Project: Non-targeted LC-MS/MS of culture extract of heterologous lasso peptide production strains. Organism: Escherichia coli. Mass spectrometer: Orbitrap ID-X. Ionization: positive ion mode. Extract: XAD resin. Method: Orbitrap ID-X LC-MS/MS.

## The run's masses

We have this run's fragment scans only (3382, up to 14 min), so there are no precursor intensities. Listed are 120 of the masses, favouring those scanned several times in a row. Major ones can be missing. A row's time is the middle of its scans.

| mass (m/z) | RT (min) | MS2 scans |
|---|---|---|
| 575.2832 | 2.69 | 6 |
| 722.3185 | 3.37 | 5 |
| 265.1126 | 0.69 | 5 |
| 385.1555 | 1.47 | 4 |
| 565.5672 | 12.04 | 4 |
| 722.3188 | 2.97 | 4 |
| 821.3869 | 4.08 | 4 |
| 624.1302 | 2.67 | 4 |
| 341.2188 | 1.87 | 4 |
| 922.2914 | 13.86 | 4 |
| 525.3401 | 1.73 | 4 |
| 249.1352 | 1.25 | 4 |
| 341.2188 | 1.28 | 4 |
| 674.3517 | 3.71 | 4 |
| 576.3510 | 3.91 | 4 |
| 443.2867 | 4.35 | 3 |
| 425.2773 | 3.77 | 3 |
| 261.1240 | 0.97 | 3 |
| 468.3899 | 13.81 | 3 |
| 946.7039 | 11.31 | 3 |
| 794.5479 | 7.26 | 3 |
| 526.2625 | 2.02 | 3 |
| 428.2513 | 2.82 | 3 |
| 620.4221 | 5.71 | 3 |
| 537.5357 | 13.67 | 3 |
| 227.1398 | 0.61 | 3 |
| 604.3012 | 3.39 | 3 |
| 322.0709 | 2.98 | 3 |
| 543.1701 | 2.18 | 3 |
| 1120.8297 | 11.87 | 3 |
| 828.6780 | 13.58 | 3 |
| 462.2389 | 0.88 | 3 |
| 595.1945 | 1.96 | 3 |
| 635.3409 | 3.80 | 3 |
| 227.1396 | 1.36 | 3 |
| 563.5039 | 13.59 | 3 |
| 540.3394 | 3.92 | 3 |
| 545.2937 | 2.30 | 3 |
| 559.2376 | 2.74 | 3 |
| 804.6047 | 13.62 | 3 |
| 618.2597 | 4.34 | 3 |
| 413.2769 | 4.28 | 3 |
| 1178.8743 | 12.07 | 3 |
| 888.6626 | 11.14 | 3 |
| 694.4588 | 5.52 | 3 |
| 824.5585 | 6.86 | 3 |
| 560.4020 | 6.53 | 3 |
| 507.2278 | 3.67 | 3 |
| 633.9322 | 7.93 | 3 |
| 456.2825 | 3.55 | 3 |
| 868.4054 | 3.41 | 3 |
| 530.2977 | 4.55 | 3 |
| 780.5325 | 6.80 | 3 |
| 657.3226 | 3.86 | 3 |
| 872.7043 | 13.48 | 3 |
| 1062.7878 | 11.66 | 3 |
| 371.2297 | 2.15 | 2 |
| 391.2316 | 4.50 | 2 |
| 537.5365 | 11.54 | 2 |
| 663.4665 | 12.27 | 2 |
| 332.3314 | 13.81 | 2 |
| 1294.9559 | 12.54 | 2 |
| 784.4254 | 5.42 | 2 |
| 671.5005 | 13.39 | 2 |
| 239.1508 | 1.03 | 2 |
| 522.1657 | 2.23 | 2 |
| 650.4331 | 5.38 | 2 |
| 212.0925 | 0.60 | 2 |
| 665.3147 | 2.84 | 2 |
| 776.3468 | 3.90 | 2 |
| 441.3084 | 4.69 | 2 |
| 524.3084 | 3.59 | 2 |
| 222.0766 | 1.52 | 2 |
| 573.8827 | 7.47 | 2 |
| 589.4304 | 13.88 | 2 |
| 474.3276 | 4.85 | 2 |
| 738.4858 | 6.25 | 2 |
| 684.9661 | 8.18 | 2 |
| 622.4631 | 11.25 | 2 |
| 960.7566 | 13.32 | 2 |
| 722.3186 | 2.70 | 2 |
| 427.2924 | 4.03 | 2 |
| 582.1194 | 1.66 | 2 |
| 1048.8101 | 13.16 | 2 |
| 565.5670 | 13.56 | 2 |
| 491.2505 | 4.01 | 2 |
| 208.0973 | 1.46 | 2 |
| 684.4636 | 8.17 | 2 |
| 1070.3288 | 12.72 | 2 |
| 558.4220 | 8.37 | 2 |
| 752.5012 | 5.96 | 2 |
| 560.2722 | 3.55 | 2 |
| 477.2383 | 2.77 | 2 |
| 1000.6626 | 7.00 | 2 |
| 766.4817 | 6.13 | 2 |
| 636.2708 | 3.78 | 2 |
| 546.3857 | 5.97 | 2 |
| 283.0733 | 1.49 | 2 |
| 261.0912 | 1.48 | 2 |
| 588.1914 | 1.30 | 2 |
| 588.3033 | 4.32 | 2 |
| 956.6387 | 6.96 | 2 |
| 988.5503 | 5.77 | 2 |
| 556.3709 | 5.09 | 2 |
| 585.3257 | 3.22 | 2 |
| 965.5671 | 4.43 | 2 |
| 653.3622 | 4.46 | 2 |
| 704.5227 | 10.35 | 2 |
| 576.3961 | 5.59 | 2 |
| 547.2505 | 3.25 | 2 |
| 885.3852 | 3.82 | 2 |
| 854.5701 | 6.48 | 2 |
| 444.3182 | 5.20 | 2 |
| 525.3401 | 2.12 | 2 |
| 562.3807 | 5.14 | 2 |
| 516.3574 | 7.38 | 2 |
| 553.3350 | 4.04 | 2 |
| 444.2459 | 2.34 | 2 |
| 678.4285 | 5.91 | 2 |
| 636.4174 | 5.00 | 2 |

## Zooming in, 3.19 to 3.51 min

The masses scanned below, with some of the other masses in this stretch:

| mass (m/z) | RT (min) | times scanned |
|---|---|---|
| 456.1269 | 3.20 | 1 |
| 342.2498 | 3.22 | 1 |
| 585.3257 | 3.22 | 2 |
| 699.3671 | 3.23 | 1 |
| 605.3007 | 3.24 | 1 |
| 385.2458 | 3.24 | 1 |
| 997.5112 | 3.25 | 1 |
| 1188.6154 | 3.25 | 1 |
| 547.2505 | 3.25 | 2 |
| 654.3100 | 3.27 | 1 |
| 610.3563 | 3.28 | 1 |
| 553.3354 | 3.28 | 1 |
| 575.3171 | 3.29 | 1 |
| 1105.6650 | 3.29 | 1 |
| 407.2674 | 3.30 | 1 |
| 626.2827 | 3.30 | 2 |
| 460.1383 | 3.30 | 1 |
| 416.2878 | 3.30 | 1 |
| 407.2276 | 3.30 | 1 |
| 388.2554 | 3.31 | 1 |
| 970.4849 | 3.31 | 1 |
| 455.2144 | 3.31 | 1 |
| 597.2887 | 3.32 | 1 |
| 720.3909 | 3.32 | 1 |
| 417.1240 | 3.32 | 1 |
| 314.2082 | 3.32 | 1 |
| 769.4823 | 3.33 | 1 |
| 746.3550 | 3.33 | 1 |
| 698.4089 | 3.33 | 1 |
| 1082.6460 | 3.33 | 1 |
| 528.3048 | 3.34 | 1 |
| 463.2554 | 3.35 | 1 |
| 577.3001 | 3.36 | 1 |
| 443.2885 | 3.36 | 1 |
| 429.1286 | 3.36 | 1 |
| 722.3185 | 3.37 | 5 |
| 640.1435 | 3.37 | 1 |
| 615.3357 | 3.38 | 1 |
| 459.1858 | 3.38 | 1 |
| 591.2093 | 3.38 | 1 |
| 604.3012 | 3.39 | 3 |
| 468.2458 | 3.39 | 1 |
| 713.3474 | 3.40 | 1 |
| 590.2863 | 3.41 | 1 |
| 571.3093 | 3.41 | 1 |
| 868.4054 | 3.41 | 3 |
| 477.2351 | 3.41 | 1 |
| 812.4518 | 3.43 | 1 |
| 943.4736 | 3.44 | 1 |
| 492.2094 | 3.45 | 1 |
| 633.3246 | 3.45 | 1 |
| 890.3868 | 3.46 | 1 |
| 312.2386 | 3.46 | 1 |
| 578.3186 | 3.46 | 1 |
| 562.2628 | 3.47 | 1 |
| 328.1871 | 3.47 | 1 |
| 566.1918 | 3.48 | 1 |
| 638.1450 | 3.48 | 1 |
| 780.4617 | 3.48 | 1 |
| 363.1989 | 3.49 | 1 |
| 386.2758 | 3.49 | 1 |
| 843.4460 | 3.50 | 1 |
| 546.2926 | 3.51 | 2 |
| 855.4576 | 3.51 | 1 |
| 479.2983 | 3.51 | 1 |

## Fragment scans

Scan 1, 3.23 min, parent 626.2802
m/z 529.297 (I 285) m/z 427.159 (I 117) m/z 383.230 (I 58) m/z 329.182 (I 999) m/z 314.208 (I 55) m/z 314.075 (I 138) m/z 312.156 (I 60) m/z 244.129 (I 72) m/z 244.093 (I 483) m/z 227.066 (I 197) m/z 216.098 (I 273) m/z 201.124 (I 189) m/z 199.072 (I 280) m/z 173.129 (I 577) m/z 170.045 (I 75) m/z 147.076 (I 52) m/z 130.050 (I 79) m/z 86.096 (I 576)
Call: [M+Na]+ of C29H41N5O9; a weak lead is beta-casochemotide-1, CC(C)C(NC(=O)C1CCCN1C(=O)C(N)Cc1ccc(O)cc1)C(=O)NC(CCC(=O)O)C(=O)N1CCCC1C(=O)O or something close to it. This scan alone may not settle the call. (p = 0.59).
Annotated peaks:
m/z 427.159 C19H24N4NaO6+
m/z 314.075 C13H13N3NaO5+
m/z 312.156 C14H22N3O5+
m/z 244.129 C10H18N3O4+
m/z 244.093 C9H14N3O5+
m/z 227.066 C9H11N2O5+
m/z 216.098 C8H14N3O4+
m/z 201.124 C9H17N2O3+
m/z 199.072 C8H11N2O4+
m/z 173.129 C8H17N2O2+
m/z 170.045 C7H8NO4+
m/z 147.076 C5H11N2O3+
m/z 130.050 C5H8NO3+
m/z 86.096 C5H12N+

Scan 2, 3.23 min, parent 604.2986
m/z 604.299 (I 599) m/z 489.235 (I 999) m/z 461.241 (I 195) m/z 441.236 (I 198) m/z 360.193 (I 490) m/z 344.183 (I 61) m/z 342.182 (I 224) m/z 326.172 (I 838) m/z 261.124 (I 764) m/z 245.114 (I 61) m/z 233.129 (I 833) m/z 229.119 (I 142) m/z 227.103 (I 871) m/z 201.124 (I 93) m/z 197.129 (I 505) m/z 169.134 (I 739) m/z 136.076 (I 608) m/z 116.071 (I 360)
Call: [M+H]+ of C29H41N5O9; probably beta-casochemotide-1, CC(C)C(NC(=O)C1CCCN1C(=O)C(N)Cc1ccc(O)cc1)C(=O)NC(CCC(=O)O)C(=O)N1CCCC1C(=O)O or a near isomer. (p = 0.79).
Annotated peaks:
m/z 604.299 precursor
m/z 489.235 C24H33N4O7+
m/z 461.241 C23H33N4O6+
m/z 360.193 C19H26N3O4+
m/z 344.183 C15H26N3O6+
m/z 342.182 C19H24N3O3+
m/z 326.172 C15H24N3O5+
m/z 261.124 C14H17N2O3+
m/z 245.114 C10H17N2O5+
m/z 233.129 C13H17N2O2+
m/z 229.119 C10H17N2O4+
m/z 227.103 C10H15N2O4+
m/z 201.124 C9H17N2O3+
m/z 197.129 C10H17N2O2+
m/z 169.134 C9H17N2O+
m/z 136.076 C8H10NO+
m/z 116.071 C5H10NO2+

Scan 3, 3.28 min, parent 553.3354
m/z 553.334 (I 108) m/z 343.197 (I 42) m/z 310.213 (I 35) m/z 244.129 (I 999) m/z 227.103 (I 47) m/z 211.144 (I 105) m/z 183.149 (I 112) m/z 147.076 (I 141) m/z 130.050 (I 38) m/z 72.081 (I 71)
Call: [M+H]+ of C26H44N6O7; a weak lead is CC(C)CC(N)C(=O)N1CCCC1C(=O)NC(C(=O)N1CCCC1C(=O)NC(CCC(N)=O)C(=O)O)C(C)C or something close to it. (p = 0.52).
Annotated peaks:
m/z 553.334 precursor
m/z 343.197 C15H27N4O5+
m/z 244.129 C10H18N3O4+
m/z 227.103 C10H15N2O4+
m/z 211.144 C11H19N2O2+
m/z 183.149 C10H19N2O+
m/z 147.076 C5H11N2O3+
m/z 72.081 C4H10N+
Chance of each structure for C26H44N6O7 [M+H]+:
CC(C)CC(N)C(=O)N1CCCC1C(=O)NC(C(=O)N1CCCC1C(=O)NC(CCC(N)=O)C(=O)O)C(C)C: 0.43
not listed: 0.57

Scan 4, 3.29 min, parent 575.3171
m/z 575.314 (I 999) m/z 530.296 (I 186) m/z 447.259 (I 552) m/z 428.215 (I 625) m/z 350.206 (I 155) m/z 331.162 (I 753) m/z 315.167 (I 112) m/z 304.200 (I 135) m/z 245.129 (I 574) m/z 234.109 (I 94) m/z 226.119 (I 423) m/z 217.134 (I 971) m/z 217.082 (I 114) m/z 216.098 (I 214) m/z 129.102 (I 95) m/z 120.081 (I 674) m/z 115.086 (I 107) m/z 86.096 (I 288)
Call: Comes out with scan 3, and together they fit one molecule, C26H44N6O7, as [M+H]+ there and [M+Na]+ here. That would make the ion C26H44N6NaO7+.
Annotated peaks:
m/z 575.314 precursor
m/z 530.296 C25H41N5NaO6+ (CH3NO lost)
m/z 350.206 C16H29N3NaO4+
m/z 304.200 C15H27N3NaO2+
m/z 245.129 C14H17N2O2+
m/z 234.109 C8H16N3O5+
m/z 226.119 C10H16N3O3+
m/z 217.134 C13H17N2O+
m/z 216.098 C8H14N3O4+
m/z 129.102 C6H13N2O+
m/z 120.081 C8H10N+
m/z 115.086 C5H11N2O+
m/z 86.096 C5H12N+
Chance of each structure for C26H44N6O7 [M+Na]+:
CC(C)CC(N)C(=O)N1CCCC1C(=O)NC(C(=O)N1CCCC1C(=O)NC(CCC(N)=O)C(=O)O)C(C)C: 0.15
not listed: 0.85

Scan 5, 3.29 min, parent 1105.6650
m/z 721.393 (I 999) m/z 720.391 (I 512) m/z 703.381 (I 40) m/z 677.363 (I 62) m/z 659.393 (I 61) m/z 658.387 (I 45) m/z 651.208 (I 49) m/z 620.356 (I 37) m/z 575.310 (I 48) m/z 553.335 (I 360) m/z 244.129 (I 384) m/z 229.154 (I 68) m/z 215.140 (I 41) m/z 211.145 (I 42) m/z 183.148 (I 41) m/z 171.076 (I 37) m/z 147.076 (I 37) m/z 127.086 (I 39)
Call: Elutes with scan 3, and together they fit one molecule, C26H44N6O7, as [M+H]+ there and [2M+H]+ here. So this ion is probably C52H89N12O14+.
Annotated peaks:
m/z 651.208 C19H31N12O14+
m/z 244.129 C10H18N3O4+
m/z 229.154 C11H21N2O3+
m/z 215.140 C10H19N2O3+
m/z 211.145 C11H19N2O2+
Chance of each structure for C26H44N6O7 [2M+H]+:
CC(C)CC(N)C(=O)N1CCCC1C(=O)NC(C(=O)N1CCCC1C(=O)NC(CCC(N)=O)C(=O)O)C(C)C: 0.29
CCC(C)C(N)C(=O)N1CCCC1C(=O)NC(C(=O)N1CCCC1C(=O)NC(CCC(N)=O)C(=O)O)C(C)C (in silico): 0.05
not listed: 0.66

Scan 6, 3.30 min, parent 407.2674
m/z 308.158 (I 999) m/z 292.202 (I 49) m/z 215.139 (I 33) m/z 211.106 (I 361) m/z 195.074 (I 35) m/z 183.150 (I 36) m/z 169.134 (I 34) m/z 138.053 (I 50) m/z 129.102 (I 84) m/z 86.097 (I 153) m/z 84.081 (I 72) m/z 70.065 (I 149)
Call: Ion formula probably C21H35N4O4+. This scan alone may not settle the call.

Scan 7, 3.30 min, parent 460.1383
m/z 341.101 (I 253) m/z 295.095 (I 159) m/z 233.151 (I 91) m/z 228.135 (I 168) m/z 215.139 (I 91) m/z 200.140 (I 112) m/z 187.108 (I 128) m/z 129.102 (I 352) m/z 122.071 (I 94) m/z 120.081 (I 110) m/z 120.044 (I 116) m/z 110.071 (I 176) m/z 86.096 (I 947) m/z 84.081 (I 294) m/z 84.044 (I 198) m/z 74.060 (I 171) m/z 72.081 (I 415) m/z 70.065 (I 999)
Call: Low-mass fragments fit 129.102 C6H13N2O+, 122.071 C6H8N3+, 120.081 C8H10N+, 110.071 C5H8N3+, 86.096 C5H12N+, 84.081 C5H10N+, 84.044 C4H6NO+, 74.060 C3H8NO+, 72.081 C4H10N+, 70.065 C4H8N+. No formula scored well. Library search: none.

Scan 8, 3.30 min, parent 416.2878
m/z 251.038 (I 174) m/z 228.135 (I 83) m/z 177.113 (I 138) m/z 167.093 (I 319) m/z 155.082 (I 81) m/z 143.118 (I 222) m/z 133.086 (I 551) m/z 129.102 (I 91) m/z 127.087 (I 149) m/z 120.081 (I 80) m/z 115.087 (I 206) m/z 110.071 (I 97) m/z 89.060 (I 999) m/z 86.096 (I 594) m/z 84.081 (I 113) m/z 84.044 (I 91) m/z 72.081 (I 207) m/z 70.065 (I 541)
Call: Ion formula probably C18H42NO9+. (p = 0.77). Class: Organooxygen compounds. This scan alone may not settle the call.
Annotated peaks:
m/z 177.113 C8H17O4+
m/z 167.093 C9H13NO2+•
m/z 89.060 C4H9O2+

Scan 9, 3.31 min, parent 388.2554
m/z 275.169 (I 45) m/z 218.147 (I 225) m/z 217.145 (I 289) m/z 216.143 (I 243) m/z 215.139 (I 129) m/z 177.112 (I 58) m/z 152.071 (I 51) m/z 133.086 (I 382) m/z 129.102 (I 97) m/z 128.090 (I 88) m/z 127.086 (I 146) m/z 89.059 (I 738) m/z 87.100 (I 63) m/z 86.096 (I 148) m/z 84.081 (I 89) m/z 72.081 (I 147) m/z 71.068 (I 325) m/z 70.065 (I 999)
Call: The ion is C16H38NO9+. This scan alone may not settle the call. (p = 0.98).
Annotated peaks:
m/z 177.112 C8H17O4+
m/z 152.071 C8H10NO2+
m/z 89.059 C4H9O2+

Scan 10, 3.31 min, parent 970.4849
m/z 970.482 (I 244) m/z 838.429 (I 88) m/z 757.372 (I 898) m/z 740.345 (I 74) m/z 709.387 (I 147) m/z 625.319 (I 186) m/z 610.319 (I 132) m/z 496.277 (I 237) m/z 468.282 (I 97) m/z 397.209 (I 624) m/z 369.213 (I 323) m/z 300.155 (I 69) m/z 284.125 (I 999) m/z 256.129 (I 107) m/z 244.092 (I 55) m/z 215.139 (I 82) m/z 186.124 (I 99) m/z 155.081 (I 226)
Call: Ion formula probably C46H68N9O14+. Another ion of the same compound would help confirm this. (p = 0.57).
Annotated peaks:
m/z 970.482 precursor
m/z 838.429 C37H60N9O13+
m/z 300.155 C13H22N3O5+
m/z 256.129 C11H18N3O4+
m/z 244.092 C9H14N3O5+
m/z 215.139 C10H19N2O3+
m/z 186.124 C8H16N3O2+
m/z 155.081 C7H11N2O2+

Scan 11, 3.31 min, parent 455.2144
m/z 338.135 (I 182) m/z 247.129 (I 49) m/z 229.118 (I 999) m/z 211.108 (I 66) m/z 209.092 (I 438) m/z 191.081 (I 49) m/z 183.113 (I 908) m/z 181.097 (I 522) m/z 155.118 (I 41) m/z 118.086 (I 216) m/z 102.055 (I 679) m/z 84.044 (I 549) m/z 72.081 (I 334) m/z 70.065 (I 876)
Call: Ion C20H31N4O8+, likely [M+H]+ of C20H30N4O8; structure open. (p = 0.87).
Annotated peaks:
m/z 338.135 C15H20N3O6+
m/z 247.129 C10H19N2O5+
m/z 229.118 C10H17N2O4+
m/z 211.108 C10H15N2O3+
m/z 209.092 C10H13N2O3+
m/z 191.081 C10H11N2O2+
m/z 183.113 C9H15N2O2+
m/z 181.097 C9H13N2O2+
m/z 155.118 C8H15N2O+
m/z 118.086 C5H12NO2+
m/z 102.055 C4H8NO2+
m/z 84.044 C4H6NO+
m/z 72.081 C4H10N+
m/z 70.065 C4H8N+
Chance of each structure for C20H32N4O9 [M+H-H2O]+:
CC(C)C(NC(=O)C(CCC(=O)O)NC(=O)C1CCCN1C(=O)C(N)CCC(=O)O)C(=O)O (in silico): 0.10
not listed: 0.90

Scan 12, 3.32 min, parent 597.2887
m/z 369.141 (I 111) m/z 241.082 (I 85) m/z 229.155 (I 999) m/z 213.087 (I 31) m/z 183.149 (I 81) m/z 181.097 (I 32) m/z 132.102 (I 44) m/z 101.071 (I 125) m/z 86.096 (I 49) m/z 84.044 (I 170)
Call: Ion C26H41N6O10+, likely [M+H]+ of C26H40N6O10; structure open. (p = 0.96).
Annotated peaks:
m/z 369.141 C15H21N4O7+
m/z 229.155 C11H21N2O3+
m/z 183.149 C10H19N2O+
m/z 132.102 C6H14NO2+
m/z 101.071 C4H9N2O+
m/z 86.096 C5H12N+
m/z 84.044 C4H6NO+
Chance of each structure for C26H40N6O10 [M+H]+:
CCC(C)C(NC(=O)C1CCCN1C(=O)C(CCC(N)=O)NC(=O)C(CCC(=O)O)NC(=O)C1CCC(=O)N1)C(=O)O (in silico): 0.11
CC(C)CC(NC(=O)C1CCCN1C(=O)C(CCC(N)=O)NC(=O)C(CCC(=O)O)NC(=O)C1CCC(=O)N1)C(=O)O (in silico): 0.03
not listed: 0.86

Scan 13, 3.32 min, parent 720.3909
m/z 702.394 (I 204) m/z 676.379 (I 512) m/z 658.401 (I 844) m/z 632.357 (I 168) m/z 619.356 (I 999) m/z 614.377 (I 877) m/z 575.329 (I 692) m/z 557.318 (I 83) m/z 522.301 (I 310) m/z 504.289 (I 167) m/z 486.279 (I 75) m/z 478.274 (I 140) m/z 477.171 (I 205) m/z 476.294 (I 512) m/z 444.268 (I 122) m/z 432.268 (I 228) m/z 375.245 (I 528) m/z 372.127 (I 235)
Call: Ion C32H55N7NaO10+, likely [M+Na]+ of C32H55N7O10; structure open. This scan alone may not settle the call. (p = 0.81).
Annotated peaks:
m/z 676.379 C31H53N6NaO9+•
m/z 632.357 C25H51N7NaO10+ (C7H4 lost)
m/z 614.377 C29H52N5O9+

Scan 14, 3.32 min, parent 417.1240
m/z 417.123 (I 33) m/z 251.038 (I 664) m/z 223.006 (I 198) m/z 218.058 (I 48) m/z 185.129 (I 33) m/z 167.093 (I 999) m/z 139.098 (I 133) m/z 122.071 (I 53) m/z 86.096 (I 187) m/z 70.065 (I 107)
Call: Formula candidates: C19H21N4O5S+, score 0.59. If right, neutral C19H20N4O5S, [M+H]+. Assuming C19H21N4O5S+: fragments: 223.006 C10H7O4S+, 167.093 C7H11N4O+, 139.098 C6H11N4+, 122.071 C6H8N3+, 86.096 C5H12N+, 70.065 C4H8N+. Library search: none.

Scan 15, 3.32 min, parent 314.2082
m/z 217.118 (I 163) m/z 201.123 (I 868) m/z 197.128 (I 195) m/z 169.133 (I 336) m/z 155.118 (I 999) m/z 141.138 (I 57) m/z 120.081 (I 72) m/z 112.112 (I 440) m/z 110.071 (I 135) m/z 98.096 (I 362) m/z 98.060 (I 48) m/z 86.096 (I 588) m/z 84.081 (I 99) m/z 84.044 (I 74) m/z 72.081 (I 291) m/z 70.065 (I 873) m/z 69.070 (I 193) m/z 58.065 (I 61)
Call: Ion formula probably C15H28N3O4+. (p = 0.81).
Annotated peaks:
m/z 217.118 C9H17N2O4+ (C6H11N lost)
m/z 201.123 C9H17N2O3+
m/z 197.128 C10H17N2O2+
m/z 169.133 C9H17N2O+
m/z 155.118 C8H15N2O+
m/z 141.138 C8H17N2+
m/z 120.081 C8H10N+
m/z 112.112 C7H14N+
m/z 110.071 C5H8N3+
m/z 98.096 C6H12N+
m/z 98.060 C5H8NO+
m/z 86.096 C5H12N+
m/z 84.081 C5H10N+
m/z 84.044 C4H6NO+
m/z 72.081 C4H10N+
m/z 70.065 C4H8N+
m/z 69.070 C5H9+
m/z 58.065 C3H8N+

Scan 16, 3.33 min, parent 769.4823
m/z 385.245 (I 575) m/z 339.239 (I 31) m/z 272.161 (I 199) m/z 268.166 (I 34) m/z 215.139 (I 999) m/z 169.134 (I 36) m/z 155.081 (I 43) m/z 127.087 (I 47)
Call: The ion is C36H65N8O10+. (p = 0.99). Class: Polypeptides.
Annotated peaks:
m/z 215.139 C10H19N2O3+
m/z 155.081 C7H11N2O2+
m/z 127.087 C6H11N2O+

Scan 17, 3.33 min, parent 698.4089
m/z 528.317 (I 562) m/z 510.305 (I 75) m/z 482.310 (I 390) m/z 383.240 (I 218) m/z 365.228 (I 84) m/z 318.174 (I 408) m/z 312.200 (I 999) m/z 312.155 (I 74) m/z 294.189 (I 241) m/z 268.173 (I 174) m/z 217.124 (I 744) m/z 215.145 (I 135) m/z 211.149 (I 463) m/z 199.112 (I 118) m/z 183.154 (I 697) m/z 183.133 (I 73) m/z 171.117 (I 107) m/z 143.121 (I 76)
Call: Comes out with scan 13, and the two masses fit one molecule, C32H55N7O10, as [M+Na]+ there and [M+H]+ here. The ion is then C32H56N7O10+.
Annotated peaks:
m/z 528.317 C27H46NO9+
m/z 318.174 C7H24N7O7+
m/z 312.155 C14H22N3O5+
m/z 294.189 C9H24N7O4+
m/z 268.173 C7H22N7O4+
m/z 199.112 C14H15O+
m/z 171.117 C13H15+

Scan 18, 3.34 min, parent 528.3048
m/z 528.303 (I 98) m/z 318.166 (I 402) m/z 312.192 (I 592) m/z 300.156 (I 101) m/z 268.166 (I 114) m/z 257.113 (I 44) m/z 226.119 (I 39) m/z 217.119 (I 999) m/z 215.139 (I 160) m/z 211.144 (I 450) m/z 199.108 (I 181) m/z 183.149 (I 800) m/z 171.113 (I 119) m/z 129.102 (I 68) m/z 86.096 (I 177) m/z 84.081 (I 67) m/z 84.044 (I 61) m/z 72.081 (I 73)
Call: Ion C24H42N5O8+, likely [M+H]+ of C24H41N5O8; structure open. (p = 0.98).
Annotated peaks:
m/z 528.303 precursor
m/z 318.166 C13H24N3O6+
m/z 312.192 C15H26N3O4+
m/z 300.156 C13H22N3O5+
m/z 268.166 C13H22N3O3+
m/z 257.113 C11H17N2O5+
m/z 217.119 C9H17N2O4+
m/z 215.139 C10H19N2O3+
m/z 211.144 C11H19N2O2+
m/z 199.108 C9H15N2O3+
m/z 183.149 C10H19N2O+
m/z 171.113 C8H15N2O2+
m/z 129.102 C6H13N2O+
m/z 86.096 C5H12N+
m/z 84.081 C5H10N+
m/z 84.044 C4H6NO+
m/z 72.081 C4H10N+
Chance of each structure for C24H41N5O8 [M+H]+:
CC(C)CC(NC(=O)C1CCCN1)C(=O)NC(C(=O)N1CCCC1C(=O)NC(C(=O)O)C(C)O)C(C)O (in silico): 0.13
CCC(C)C(NC(=O)C1CCCN1)C(=O)NC(C(=O)N1CCCC1C(=O)NC(C(=O)O)C(C)O)C(C)O (in silico): 0.05
not listed: 0.82

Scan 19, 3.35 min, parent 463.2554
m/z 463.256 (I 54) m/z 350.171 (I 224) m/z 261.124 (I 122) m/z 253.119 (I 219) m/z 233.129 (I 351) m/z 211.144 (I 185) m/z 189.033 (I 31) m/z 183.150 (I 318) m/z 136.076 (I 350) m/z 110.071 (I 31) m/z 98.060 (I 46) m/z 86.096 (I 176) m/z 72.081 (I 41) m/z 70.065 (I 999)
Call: Ion C23H35N4O6+, likely [M+H]+ of C23H34N4O6; structure open. (p = 1.00).
Annotated peaks:
m/z 463.256 precursor
m/z 350.171 C17H24N3O5+
m/z 261.124 C14H17N2O3+
m/z 253.119 C12H17N2O4+
m/z 233.129 C13H17N2O2+
m/z 211.144 C11H19N2O2+
m/z 183.150 C10H19N2O+
m/z 136.076 C8H10NO+
m/z 98.060 C5H8NO+
m/z 86.096 C5H12N+
m/z 72.081 C4H10N+
m/z 70.065 C4H8N+

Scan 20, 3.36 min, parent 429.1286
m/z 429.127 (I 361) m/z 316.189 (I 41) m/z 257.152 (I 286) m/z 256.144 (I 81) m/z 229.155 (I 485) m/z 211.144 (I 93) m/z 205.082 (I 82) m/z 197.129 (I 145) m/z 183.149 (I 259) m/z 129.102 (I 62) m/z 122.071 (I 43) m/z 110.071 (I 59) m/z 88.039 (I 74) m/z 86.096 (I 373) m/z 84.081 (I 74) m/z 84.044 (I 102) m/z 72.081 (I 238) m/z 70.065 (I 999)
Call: Low-mass fragments fit 129.102 C6H13N2O+, 110.071 C5H8N3+, 88.039 C3H6NO2+, 86.096 C5H12N+, 84.081 C5H10N+, 84.044 C4H6NO+, 72.081 C4H10N+, 70.065 C4H8N+. No formula scored well. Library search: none.

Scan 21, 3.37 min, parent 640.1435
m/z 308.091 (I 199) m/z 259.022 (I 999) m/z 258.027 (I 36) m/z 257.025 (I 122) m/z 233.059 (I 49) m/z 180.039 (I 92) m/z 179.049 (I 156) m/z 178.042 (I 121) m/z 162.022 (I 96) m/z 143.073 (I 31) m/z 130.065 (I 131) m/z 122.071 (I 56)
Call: Low-mass fragments fit 130.065 C9H8N+, 122.071 C6H8N3+. Formula candidates: C30H30N3O9S2+, score 0.09. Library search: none.

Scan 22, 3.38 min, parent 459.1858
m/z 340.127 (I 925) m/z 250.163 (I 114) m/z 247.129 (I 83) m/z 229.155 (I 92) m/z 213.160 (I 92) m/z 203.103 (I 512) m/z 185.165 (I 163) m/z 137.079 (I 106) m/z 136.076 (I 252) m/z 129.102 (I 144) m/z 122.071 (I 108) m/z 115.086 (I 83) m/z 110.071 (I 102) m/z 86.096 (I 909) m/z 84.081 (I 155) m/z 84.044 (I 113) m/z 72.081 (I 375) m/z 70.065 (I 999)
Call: Low-mass fragments fit 136.076 C8H10NO+, 129.102 C6H13N2O+, 122.071 C6H8N3+, 115.086 C5H11N2O+, 110.071 C5H8N3+, 86.096 C5H12N+, 84.081 C5H10N+, 84.044 C4H6NO+, 72.081 C4H10N+, 70.065 C4H8N+. No formula scored well. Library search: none.

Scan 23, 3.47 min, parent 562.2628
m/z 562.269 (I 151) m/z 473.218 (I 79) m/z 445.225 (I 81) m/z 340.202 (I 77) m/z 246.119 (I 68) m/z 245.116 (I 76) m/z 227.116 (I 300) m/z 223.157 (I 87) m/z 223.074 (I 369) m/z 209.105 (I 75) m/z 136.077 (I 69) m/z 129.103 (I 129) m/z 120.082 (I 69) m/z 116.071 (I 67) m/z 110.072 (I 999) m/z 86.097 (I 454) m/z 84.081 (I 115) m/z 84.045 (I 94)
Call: Low-mass fragments fit 116.071 C5H10NO2+, 86.097 C5H12N+, 84.081 C5H10N+, 84.045 C4H6NO+. No formula scored well. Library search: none.

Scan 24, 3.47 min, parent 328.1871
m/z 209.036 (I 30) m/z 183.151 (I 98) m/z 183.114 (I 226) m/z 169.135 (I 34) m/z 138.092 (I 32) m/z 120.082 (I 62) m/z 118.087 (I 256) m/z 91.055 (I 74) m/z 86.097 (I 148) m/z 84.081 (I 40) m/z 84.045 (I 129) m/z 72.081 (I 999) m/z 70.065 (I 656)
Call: Ion C15H26N3O5+, likely [M+H]+ of C15H25N3O5; structure open. (p = 0.87).
Annotated peaks:
m/z 120.082 C8H10N+
m/z 118.087 C5H12NO2+
m/z 91.055 C7H7+
m/z 86.097 C5H12N+
m/z 84.081 C5H10N+
m/z 84.045 C4H6NO+
m/z 72.081 C4H10N+
m/z 70.065 C4H8N+
Chance of each structure:
CC(C)C(NC(=O)C(NC(=O)C1CCC(=O)N1)C(C)C)C(=O)O as [M+H]+ (in silico): 0.16
Glu-Val-Val, CC(C)C(NC(=O)C(NC(=O)C(N)CCC(=O)O)C(C)C)C(=O)O as [M+H-H2O]+: 0.10
not listed: 0.74

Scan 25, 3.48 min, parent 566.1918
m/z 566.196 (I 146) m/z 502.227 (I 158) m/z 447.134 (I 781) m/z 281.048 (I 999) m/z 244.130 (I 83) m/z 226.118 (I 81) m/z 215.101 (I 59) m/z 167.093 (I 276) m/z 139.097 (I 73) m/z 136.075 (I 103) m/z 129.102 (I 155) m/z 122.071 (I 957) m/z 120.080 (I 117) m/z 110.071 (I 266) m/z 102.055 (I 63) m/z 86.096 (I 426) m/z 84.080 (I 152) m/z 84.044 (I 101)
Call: Low-mass fragments fit 139.097 C6H11N4+, 122.071 C6H8N3+, 120.080 C8H10N+, 110.071 C5H8N3+, 102.055 C4H8NO2+, 86.096 C5H12N+, 84.080 C5H10N+, 84.044 C4H6NO+. No formula scored well. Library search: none.

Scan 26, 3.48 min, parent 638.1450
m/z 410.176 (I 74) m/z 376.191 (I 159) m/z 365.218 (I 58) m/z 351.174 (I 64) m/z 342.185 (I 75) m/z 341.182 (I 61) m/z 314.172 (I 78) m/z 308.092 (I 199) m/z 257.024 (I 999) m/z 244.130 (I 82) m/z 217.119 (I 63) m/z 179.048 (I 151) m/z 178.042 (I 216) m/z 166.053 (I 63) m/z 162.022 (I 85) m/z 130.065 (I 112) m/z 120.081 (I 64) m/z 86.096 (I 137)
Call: Low-mass fragments fit 130.065 C9H8N+, 120.081 C8H10N+, 86.096 C5H12N+. No formula scored well. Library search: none.

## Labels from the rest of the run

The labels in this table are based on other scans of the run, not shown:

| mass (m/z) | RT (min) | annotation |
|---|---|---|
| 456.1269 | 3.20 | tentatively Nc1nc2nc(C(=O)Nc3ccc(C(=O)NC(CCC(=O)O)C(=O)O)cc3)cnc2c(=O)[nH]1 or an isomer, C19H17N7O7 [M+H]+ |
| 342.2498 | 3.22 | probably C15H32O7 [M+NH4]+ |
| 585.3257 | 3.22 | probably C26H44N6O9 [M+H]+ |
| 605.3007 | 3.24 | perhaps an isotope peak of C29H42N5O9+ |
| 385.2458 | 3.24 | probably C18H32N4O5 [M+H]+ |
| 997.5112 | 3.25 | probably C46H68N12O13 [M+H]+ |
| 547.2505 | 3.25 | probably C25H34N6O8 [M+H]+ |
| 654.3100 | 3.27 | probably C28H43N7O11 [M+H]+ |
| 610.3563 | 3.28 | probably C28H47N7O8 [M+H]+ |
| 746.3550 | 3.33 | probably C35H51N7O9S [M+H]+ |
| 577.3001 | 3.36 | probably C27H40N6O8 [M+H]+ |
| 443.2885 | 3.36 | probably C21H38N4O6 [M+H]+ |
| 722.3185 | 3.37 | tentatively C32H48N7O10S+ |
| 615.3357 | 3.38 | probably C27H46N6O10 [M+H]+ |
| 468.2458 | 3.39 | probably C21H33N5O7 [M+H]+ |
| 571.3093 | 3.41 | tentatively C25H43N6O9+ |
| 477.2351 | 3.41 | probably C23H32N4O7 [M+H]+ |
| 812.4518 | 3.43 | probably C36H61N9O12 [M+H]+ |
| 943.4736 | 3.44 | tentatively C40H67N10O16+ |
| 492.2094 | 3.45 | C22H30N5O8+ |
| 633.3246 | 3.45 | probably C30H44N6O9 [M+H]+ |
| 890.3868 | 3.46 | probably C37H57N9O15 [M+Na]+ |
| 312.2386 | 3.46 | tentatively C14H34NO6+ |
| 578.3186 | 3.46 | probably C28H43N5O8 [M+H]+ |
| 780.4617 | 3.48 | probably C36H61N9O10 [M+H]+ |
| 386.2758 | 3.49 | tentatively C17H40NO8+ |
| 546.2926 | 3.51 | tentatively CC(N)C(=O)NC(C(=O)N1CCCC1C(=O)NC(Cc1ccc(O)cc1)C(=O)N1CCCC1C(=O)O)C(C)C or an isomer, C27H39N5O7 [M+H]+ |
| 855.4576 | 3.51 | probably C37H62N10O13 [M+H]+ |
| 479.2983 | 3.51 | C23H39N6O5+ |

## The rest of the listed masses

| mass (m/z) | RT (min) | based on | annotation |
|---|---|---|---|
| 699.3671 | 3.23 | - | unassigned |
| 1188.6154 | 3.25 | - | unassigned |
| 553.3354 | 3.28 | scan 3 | tentatively CC(C)CC(N)C(=O)N1CCCC1C(=O)NC(C(=O)N1CCCC1C(=O)NC(CCC(N)=O)C(=O)O)C(C)C or an isomer, C26H44N6O7 [M+H]+ |
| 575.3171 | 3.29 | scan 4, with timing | probably [M+Na]+ of the molecule that gives 553.3354 (C26H44N6O7) |
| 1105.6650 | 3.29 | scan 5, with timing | probably [2M+H]+ of the molecule that gives 553.3354 (C26H44N6O7) |
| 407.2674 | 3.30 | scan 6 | tentatively C21H35N4O4+ |
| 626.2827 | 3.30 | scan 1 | tentatively beta-casochemotide-1 or an isomer, C29H41N5O9 [M+Na]+ |
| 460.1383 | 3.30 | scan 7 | unassigned |
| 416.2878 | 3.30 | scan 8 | tentatively C18H42NO9+ |
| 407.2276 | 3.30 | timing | probably [M+Na]+ of the molecule that gives 385.2458 (C18H32N4O5) |
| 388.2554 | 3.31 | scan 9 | probably C16H38NO9+ |
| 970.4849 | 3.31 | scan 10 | tentatively C46H68N9O14+ |
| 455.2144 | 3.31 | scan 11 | probably C20H30N4O8 [M+H]+ |
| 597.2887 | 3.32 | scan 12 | probably C26H40N6O10 [M+H]+ |
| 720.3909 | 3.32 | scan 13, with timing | probably [M+Na]+ of the molecule that gives 698.4089 (C32H55N7O10) |
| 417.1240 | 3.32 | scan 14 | unassigned |
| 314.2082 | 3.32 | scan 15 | tentatively C15H28N3O4+ |
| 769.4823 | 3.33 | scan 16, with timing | probably [2M+H]+ of the molecule that gives 385.2458 (C18H32N4O5) |
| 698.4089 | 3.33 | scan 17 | probably C32H55N7O10 [M+H]+ |
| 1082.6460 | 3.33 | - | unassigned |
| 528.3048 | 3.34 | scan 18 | probably C24H41N5O8 [M+H]+ |
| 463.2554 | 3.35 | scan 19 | probably C23H34N4O6 [M+H]+ |
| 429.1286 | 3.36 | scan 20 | unassigned |
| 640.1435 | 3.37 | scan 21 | unassigned |
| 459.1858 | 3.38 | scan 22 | unassigned |
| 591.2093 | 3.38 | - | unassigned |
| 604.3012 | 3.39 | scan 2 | likely beta-casochemotide-1 or an isomer, C29H41N5O9 [M+H]+ |
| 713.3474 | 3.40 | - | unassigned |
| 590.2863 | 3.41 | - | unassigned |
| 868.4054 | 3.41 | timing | probably [M+H]+ of the molecule that gives 890.3868 (C37H57N9O15) |
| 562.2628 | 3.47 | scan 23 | unassigned |
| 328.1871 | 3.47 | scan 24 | probably C15H25N3O5 [M+H]+ |
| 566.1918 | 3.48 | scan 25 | unassigned |
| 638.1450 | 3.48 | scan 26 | unassigned |
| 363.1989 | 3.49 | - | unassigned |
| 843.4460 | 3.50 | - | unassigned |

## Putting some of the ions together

- At 3.24 min, 3 masses probably come from one molecule, C18H32N4O5: 385.2458 [M+H]+, 407.2276 [M+Na]+ and 769.4823 [2M+H]+.
- At 3.28 min, 3 masses probably come from one molecule, tentatively CC(C)CC(N)C(=O)N1CCCC1C(=O)NC(C(=O)N1CCCC1C(=O)NC(CCC(N)=O)C(=O)O)C(C)C or an isomer (C26H44N6O7): 553.3354 [M+H]+, 575.3171 [M+Na]+ and 1105.6650 [2M+H]+.
- At 3.33 min, 2 masses probably come from one molecule, C32H55N7O10: 698.4089 [M+H]+ and 720.3909 [M+Na]+.
- At 3.46 min, 2 masses probably come from one molecule, C37H57N9O15: 890.3868 [M+Na]+ and 868.4054 [M+H]+.